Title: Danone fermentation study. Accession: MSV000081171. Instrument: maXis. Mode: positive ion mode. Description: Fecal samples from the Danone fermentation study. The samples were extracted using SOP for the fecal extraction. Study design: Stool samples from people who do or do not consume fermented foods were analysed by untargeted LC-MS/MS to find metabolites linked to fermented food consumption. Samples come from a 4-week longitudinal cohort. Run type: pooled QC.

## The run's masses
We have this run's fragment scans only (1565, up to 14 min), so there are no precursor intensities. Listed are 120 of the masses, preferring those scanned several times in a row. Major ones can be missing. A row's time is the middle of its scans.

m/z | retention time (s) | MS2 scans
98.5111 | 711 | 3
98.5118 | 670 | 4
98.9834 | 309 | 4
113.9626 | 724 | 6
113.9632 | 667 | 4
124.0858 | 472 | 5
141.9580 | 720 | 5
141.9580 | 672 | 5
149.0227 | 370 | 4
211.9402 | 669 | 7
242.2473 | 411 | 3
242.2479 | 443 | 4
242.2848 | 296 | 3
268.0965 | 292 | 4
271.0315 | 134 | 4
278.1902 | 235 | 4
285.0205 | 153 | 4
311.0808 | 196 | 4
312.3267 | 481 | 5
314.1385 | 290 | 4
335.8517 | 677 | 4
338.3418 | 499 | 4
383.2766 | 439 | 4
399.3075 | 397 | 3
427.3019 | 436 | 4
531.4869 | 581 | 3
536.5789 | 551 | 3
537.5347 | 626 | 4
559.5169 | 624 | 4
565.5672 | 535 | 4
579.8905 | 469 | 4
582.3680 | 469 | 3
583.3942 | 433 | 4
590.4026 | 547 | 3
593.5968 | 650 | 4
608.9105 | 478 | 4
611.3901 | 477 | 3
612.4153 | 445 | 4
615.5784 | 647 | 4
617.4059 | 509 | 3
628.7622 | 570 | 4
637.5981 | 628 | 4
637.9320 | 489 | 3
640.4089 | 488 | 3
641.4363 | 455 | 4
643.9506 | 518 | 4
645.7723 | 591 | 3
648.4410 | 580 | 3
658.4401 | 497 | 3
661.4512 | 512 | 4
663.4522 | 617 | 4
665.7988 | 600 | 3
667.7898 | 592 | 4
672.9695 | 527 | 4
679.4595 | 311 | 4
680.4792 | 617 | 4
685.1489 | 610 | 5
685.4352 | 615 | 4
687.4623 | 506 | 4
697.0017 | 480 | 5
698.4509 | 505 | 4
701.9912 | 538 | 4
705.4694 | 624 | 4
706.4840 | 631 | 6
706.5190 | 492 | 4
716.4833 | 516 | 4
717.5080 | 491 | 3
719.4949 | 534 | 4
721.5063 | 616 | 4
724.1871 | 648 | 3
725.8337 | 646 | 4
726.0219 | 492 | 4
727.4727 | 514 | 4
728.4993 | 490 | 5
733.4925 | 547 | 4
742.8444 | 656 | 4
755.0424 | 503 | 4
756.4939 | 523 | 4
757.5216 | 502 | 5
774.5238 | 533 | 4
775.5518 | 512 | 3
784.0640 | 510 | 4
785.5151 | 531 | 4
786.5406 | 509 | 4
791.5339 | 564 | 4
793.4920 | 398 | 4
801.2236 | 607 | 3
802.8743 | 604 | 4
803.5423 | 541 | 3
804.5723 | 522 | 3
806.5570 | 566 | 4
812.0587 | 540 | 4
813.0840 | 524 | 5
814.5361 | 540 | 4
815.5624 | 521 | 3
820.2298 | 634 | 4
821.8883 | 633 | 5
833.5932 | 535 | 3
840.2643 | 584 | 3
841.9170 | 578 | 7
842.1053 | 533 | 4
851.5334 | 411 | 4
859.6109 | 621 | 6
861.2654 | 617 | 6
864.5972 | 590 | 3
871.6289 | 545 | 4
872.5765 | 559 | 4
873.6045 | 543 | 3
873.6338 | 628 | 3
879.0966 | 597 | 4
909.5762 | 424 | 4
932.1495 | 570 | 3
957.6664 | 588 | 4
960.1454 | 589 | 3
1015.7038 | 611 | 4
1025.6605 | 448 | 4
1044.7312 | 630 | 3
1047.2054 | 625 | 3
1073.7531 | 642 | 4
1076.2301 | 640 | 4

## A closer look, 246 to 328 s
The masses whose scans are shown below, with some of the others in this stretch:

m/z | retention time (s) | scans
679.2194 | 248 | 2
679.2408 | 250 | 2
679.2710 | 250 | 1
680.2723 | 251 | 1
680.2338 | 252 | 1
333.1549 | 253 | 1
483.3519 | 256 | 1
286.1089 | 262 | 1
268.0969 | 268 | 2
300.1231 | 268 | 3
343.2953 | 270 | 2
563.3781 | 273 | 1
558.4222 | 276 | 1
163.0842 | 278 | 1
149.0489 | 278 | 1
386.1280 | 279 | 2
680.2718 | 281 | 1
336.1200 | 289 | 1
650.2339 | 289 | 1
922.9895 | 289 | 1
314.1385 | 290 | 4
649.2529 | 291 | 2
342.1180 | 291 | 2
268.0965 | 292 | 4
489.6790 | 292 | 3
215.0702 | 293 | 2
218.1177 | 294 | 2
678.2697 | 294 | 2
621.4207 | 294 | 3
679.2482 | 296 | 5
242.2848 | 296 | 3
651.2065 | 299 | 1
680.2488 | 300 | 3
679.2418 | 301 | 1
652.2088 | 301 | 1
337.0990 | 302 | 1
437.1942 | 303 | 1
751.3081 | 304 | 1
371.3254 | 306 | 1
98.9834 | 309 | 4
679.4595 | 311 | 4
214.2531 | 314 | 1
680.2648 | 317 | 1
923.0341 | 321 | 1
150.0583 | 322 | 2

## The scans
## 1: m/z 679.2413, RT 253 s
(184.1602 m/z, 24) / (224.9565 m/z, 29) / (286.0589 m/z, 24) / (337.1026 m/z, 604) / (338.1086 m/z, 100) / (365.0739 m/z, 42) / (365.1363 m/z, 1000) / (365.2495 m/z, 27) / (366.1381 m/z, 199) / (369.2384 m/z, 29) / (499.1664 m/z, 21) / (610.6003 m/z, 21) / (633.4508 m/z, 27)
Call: Best ion formula, uncertain: C35H35N8O5S+. This scan alone may not settle the call.
Ranked candidates for C35H34N8O5S [M+H]+:
[C-]#[N+]C(=Cc1cc2c(s1)-c1ccc(N(C)CCOC(=O)NCc3ccc(COc4nc(N)nc5nc[nH]c45)cc3)cc1C2(C)C)C(=O)OC 13%
COC(=O)C(C#N)=Cc1cc2c(s1)-c1ccc(N(C)CCOC(=O)NCc3ccc(COc4nc(N)nc5nc[nH]c45)cc3)cc1C2(C)C 6%
not listed 81%

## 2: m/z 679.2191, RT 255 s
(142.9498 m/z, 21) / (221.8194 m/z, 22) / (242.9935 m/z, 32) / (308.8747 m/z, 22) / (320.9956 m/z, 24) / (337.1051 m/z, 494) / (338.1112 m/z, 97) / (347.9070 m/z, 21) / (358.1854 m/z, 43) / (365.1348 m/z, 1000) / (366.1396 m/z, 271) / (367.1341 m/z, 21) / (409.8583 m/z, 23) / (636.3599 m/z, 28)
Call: Formula candidates: C27H39N2O18+ 0.22.

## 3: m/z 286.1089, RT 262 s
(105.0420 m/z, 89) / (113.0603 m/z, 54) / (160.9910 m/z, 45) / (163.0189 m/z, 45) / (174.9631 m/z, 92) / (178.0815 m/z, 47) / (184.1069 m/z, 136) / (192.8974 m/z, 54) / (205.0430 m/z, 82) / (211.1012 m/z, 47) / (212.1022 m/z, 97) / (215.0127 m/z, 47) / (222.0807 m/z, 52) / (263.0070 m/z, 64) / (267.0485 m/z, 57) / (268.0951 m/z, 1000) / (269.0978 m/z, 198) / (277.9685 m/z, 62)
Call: Formula candidates: C16H16NO4+ 0.40. By mass alone: 113.0603 C6H9O2+.

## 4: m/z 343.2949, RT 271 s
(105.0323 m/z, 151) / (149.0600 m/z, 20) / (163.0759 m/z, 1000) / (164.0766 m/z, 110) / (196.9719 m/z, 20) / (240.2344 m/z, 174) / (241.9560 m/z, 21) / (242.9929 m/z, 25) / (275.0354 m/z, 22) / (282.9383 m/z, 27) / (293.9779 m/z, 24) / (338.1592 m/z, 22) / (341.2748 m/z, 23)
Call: Best ion formula, uncertain: C19H39N2O3+. This scan alone may not settle the call.
Fragment ions:
163.0759: C10H11O2+

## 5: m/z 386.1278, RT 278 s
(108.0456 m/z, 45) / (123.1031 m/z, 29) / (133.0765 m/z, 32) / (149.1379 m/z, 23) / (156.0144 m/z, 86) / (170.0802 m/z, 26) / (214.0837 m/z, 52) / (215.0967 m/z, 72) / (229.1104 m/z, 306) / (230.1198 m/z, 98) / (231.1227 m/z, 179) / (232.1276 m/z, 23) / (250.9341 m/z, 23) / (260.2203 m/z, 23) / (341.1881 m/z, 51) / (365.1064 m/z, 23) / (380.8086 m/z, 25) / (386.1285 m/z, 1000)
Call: C18H20N5O3S+; most likely C18H19N5O3S as [M+H]+. No structure assigned. This scan alone may not settle the call.
Fragment ions:
133.0765: C8H9N2+
170.0802: C8H12NO3+
214.0837: C11H10N4O+•
215.0967: C8H15N4OS+ loss of C10H5NO2
231.1227: C12H15N4O+ loss of C6H5NO2S
386.1285: C18H20N5O3S+ (precursor)

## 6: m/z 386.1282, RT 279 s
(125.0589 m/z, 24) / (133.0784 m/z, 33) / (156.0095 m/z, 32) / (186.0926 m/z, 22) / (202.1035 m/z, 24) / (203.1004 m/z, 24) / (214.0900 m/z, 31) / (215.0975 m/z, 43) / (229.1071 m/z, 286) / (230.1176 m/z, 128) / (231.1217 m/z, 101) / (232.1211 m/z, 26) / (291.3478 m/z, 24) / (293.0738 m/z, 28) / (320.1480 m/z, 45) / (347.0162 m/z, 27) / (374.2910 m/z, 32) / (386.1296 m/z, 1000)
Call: C18H20N5O3S+; most likely C18H19N5O3S as [M+H]+. No structure assigned.
Fragment ions:
125.0589: C7H9O2+
133.0784: C5H13N2S+
156.0095: C4H4N4OS+•
214.0900: C10H16NO2S+ loss of C8H4N4O
229.1071: C12H13N4O+ loss of C6H7NO2S
230.1176: C14H16NO2+ loss of C4H4N4OS
293.0738: C17H13N2OS+ loss of CH7N3O2
386.1296: C18H20N5O3S+ (precursor)
Ranked candidates for C18H19N5O3S [M+H]+:
COc1ccc(C)c(Nc2nccnc2NS(=O)(=O)c2cccc(N)c2)c1 34%
Nc1ccc(S(=O)(=O)Nc2nc3ccccc3nc2N2CCOCC2)cc1 6%
not listed 60%

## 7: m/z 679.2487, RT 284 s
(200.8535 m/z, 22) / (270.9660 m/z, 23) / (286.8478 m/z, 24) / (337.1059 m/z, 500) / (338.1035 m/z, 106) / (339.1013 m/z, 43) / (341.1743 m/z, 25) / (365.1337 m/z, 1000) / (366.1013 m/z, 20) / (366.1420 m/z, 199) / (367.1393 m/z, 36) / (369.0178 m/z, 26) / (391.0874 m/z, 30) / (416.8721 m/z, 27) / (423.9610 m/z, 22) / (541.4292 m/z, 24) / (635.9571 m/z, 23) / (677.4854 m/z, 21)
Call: Best ion formula, uncertain: C35H35N8O5S+. This scan alone may not settle the call.
Ranked candidates for C35H34N8O5S [M+H]+:
[C-]#[N+]C(=Cc1cc2c(s1)-c1ccc(N(C)CCOC(=O)NCc3ccc(COc4nc(N)nc5nc[nH]c45)cc3)cc1C2(C)C)C(=O)OC 14%
COC(=O)C(C#N)=Cc1cc2c(s1)-c1ccc(N(C)CCOC(=O)NCc3ccc(COc4nc(N)nc5nc[nH]c45)cc3)cc1C2(C)C 7%
not listed 79%

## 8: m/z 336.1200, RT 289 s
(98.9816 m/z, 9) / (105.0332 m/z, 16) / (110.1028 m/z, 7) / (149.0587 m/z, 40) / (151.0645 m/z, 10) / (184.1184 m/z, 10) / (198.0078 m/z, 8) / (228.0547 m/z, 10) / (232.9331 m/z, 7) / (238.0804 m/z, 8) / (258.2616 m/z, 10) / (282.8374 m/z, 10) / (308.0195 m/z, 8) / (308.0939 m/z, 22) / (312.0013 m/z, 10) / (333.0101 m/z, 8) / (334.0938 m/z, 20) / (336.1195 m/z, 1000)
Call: Composition C18H19NNaO4+; not identified further. Another ion of the same compound would help confirm this.

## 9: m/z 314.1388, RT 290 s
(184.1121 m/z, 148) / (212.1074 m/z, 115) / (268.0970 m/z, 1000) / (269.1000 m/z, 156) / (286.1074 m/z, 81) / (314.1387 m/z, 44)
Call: [M+H]+ of C18H19NO4, probably Coumarin 314, CCOC(=O)c1cc2cc3c4c(c2oc1=O)CCCN4CCC3.
Fragment ions:
184.1121: C13H14N+ loss of C5H6O4
212.1074: C14H14NO+ loss of C4H6O3
268.0970: C16H14NO3+ loss of C2H6O
286.1074: C16H16NO4+ loss of C2H4
314.1387: C18H20NO4+ (precursor)
Ranked candidates for C18H19NO4 [M+H]+:
Coumarin 314, CCOC(=O)c1cc2cc3c4c(c2oc1=O)CCCN4CCC3 89%
not listed 11%

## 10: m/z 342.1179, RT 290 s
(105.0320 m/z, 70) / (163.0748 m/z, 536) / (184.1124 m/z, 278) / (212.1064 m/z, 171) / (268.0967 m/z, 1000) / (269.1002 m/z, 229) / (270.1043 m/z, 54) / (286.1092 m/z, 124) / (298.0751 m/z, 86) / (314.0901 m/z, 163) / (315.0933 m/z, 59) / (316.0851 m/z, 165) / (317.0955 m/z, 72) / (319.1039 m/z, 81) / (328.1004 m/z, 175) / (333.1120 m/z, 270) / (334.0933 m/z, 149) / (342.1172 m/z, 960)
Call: Best ion formula, uncertain: C15H20NO8+. This spectrum alone may not be enough to confirm it.

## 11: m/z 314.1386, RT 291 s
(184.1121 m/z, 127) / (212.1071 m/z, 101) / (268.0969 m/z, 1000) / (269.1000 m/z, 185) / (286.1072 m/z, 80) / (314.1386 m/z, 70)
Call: [M+H]+ of C18H19NO4, probably Coumarin 314, CCOC(=O)c1cc2cc3c4c(c2oc1=O)CCCN4CCC3.
Fragment ions:
184.1121: C13H14N+ loss of C5H6O4
212.1071: C14H14NO+ loss of C4H6O3
268.0969: C16H14NO3+ loss of C2H6O
286.1072: C16H16NO4+ loss of C2H4
314.1386: C18H20NO4+ (precursor)
Ranked candidates for C18H19NO4 [M+H]+:
Coumarin 314, CCOC(=O)c1cc2cc3c4c(c2oc1=O)CCCN4CCC3 89%
not listed 11%

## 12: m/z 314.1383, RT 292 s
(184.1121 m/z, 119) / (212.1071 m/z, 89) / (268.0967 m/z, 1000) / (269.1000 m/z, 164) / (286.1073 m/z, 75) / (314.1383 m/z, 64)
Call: [M+H]+ of C18H19NO4, probably Coumarin 314, CCOC(=O)c1cc2cc3c4c(c2oc1=O)CCCN4CCC3.
Fragment ions:
184.1121: C13H14N+ loss of C5H6O4
212.1071: C14H14NO+ loss of C4H6O3
268.0967: C16H14NO3+ loss of C2H6O
286.1073: C16H16NO4+ loss of C2H4
314.1383: C18H20NO4+ (precursor)
Ranked candidates for C18H19NO4 [M+H]+:
Coumarin 314, CCOC(=O)c1cc2cc3c4c(c2oc1=O)CCCN4CCC3 90%
not listed 10%

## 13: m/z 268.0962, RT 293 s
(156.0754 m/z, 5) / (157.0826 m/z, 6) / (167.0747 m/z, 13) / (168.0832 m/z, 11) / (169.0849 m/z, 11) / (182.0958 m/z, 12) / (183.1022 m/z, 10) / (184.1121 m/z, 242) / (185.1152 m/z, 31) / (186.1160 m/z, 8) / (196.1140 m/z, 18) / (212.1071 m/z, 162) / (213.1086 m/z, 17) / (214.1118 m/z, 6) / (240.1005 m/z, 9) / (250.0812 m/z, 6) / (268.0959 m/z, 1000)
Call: Best ion formula, uncertain: C16H14NO3+. Possibly formed in the source.
Fragment ions:
182.0958: C13H12N+ loss of C3H2O3
184.1121: C13H14N+ loss of C3O3
212.1071: C14H14NO+ loss of C2O2
268.0959: C16H14NO3+ (precursor)

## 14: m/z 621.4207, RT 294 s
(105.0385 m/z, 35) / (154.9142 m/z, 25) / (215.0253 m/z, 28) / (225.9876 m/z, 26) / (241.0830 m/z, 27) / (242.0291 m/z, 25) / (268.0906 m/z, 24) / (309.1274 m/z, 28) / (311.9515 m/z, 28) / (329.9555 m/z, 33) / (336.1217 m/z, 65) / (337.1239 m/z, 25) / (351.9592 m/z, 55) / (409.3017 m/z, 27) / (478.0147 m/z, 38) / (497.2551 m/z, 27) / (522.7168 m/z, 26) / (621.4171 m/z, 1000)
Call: Best ion formula, uncertain: C30H62NaO11+. Another ion of the same compound would help confirm this.

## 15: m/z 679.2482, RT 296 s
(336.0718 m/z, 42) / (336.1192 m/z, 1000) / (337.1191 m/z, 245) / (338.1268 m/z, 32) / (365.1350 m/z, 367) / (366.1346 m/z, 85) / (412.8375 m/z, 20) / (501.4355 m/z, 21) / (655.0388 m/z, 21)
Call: Best ion formula, uncertain: C35H35N8O5S+. This scan alone may not settle the call.
Fragment ions:
336.0718: C16H10N5O4+
336.1192: C16H14N7O2+
Ranked candidates for C35H34N8O5S [M+H]+:
[C-]#[N+]C(=Cc1cc2c(s1)-c1ccc(N(C)CCOC(=O)NCc3ccc(COc4nc(N)nc5nc[nH]c45)cc3)cc1C2(C)C)C(=O)OC 14%
COC(=O)C(C#N)=Cc1cc2c(s1)-c1ccc(N(C)CCOC(=O)NCc3ccc(COc4nc(N)nc5nc[nH]c45)cc3)cc1C2(C)C 7%
not listed 79%

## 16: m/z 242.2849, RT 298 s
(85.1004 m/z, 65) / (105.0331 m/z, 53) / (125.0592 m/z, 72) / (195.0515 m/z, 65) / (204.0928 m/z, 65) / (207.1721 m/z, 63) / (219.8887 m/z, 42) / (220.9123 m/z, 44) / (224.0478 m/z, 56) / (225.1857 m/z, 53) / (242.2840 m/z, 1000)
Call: Best ion formula, uncertain: C16H36N+.

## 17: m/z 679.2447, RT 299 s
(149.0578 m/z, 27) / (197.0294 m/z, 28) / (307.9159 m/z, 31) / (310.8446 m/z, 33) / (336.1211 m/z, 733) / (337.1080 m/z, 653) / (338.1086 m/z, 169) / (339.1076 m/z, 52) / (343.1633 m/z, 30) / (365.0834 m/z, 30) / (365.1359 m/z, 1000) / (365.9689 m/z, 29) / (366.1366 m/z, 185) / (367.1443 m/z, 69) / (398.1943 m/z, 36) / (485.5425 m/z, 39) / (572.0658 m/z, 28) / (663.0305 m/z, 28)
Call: Best ion formula, uncertain: C35H35N8O5S+. This scan alone may not settle the call.
Fragment ions:
339.1076: C17H15N4O4+
Ranked candidates for C35H34N8O5S [M+H]+:
[C-]#[N+]C(=Cc1cc2c(s1)-c1ccc(N(C)CCOC(=O)NCc3ccc(COc4nc(N)nc5nc[nH]c45)cc3)cc1C2(C)C)C(=O)OC 16%
COC(=O)C(C#N)=Cc1cc2c(s1)-c1ccc(N(C)CCOC(=O)NCc3ccc(COc4nc(N)nc5nc[nH]c45)cc3)cc1C2(C)C 8%
not listed 76%

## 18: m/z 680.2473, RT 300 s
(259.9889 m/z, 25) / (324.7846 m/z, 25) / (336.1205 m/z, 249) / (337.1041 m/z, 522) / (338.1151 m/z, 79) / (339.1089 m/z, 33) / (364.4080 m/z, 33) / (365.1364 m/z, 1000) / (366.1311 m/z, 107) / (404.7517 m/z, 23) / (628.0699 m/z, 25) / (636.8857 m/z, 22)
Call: Best ion formula, uncertain: C35H35N8O5S+. The selected precursor is its M+1 isotope peak.

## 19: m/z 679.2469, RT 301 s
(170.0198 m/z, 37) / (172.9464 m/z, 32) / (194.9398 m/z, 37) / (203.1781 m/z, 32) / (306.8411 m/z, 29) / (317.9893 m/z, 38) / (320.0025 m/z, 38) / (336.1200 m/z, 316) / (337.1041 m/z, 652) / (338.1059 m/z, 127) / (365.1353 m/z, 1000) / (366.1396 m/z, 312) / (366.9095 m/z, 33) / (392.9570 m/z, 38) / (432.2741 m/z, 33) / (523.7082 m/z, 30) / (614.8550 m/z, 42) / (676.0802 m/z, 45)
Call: Best ion formula, uncertain: C35H35N8O5S+. This scan alone may not settle the call.
Fragment ions:
336.1200: C16H14N7O2+
Ranked candidates for C35H34N8O5S [M+H]+:
[C-]#[N+]C(=Cc1cc2c(s1)-c1ccc(N(C)CCOC(=O)NCc3ccc(COc4nc(N)nc5nc[nH]c45)cc3)cc1C2(C)C)C(=O)OC 14%
COC(=O)C(C#N)=Cc1cc2c(s1)-c1ccc(N(C)CCOC(=O)NCc3ccc(COc4nc(N)nc5nc[nH]c45)cc3)cc1C2(C)C 7%
not listed 79%

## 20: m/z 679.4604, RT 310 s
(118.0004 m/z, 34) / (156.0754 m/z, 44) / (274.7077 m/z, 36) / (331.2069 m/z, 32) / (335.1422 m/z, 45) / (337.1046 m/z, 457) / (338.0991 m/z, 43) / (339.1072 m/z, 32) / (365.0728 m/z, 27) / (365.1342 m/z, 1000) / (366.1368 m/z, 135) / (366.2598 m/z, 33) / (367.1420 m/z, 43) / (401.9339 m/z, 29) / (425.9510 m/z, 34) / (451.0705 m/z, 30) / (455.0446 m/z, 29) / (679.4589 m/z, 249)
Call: Best ion formula, uncertain: C33H68NaO12+. Another ion of the same compound would help confirm this.

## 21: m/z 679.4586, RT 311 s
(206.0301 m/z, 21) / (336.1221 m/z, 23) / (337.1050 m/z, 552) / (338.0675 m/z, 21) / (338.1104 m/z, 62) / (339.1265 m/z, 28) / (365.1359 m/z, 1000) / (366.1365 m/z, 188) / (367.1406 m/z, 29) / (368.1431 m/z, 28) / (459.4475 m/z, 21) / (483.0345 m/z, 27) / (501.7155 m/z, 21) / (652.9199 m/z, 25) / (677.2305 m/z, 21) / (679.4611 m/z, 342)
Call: Best ion formula, uncertain: C33H68NaO12+. Another ion of the same compound would help confirm this.

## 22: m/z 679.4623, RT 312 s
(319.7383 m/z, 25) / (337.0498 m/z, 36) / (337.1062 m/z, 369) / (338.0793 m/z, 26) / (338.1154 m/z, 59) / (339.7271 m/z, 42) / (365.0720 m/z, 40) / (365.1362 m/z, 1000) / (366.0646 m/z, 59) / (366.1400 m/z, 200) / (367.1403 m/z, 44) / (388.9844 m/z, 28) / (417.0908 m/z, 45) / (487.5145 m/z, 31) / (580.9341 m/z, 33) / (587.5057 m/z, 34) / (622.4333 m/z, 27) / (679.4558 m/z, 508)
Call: Best ion formula, uncertain: C33H68NaO12+. Another ion of the same compound would help confirm this.

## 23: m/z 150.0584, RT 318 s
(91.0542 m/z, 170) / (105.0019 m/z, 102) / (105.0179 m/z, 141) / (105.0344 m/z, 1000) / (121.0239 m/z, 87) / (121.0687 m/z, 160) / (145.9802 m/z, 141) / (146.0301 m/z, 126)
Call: Best ion formula, uncertain: C5H12NO2S+. This scan alone may not settle the call.

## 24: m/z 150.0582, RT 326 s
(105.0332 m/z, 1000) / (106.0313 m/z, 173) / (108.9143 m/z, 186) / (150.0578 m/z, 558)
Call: C5H12NO2S+; most likely C5H11NO2S as [M+H]+. No structure assigned.

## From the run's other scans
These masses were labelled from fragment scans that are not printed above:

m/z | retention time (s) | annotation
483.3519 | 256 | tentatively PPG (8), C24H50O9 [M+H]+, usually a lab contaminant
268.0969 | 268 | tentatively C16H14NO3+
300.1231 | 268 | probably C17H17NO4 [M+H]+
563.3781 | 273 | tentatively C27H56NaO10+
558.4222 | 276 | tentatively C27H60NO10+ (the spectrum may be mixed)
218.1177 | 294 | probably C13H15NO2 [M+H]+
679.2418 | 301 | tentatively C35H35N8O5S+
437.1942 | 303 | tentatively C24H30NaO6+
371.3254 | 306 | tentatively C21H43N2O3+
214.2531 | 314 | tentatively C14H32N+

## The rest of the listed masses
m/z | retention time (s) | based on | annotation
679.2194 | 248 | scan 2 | unknown
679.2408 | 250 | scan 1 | tentatively C35H35N8O5S+
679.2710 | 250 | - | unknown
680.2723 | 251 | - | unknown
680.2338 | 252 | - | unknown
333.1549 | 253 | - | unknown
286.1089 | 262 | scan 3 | unknown
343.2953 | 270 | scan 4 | tentatively C19H39N2O3+
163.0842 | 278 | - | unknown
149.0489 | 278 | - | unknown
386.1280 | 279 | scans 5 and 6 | probably C18H19N5O3S [M+H]+
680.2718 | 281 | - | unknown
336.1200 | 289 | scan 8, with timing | probably [M+Na]+ of the molecule that gives 314.1385 (likely Coumarin 314), usually a lab contaminant
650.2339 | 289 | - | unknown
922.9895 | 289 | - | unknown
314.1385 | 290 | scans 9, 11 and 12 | likely Coumarin 314, C18H19NO4 [M+H]+, usually a lab contaminant
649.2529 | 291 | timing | probably [2M+Na]+ of the molecule that gives 314.1385 (likely Coumarin 314), usually a lab contaminant
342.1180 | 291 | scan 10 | tentatively C15H20NO8+
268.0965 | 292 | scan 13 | tentatively C16H14NO3+
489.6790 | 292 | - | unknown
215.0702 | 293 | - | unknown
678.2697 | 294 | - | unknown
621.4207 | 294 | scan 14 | tentatively C30H62NaO11+
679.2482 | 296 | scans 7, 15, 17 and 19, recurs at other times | tentatively C35H35N8O5S+ (perhaps background, or a peak's tail)
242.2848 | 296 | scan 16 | tentatively C16H36N+
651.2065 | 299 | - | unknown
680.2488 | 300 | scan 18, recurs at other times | perhaps an isotope peak of C35H35N8O5S+ (perhaps background, or a peak's tail)
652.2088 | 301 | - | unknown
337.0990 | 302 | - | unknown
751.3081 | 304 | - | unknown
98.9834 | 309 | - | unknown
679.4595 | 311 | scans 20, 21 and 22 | tentatively C33H68NaO12+
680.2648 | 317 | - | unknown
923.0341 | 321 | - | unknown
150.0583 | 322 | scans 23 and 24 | probably C5H11NO2S [M+H]+

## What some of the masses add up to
- At 290 s, 3 masses probably come from one molecule, likely Coumarin 314 (C18H19NO4), usually a lab contaminant: 314.1385 [M+H]+, 336.1200 [M+Na]+ and 649.2529 [2M+Na]+.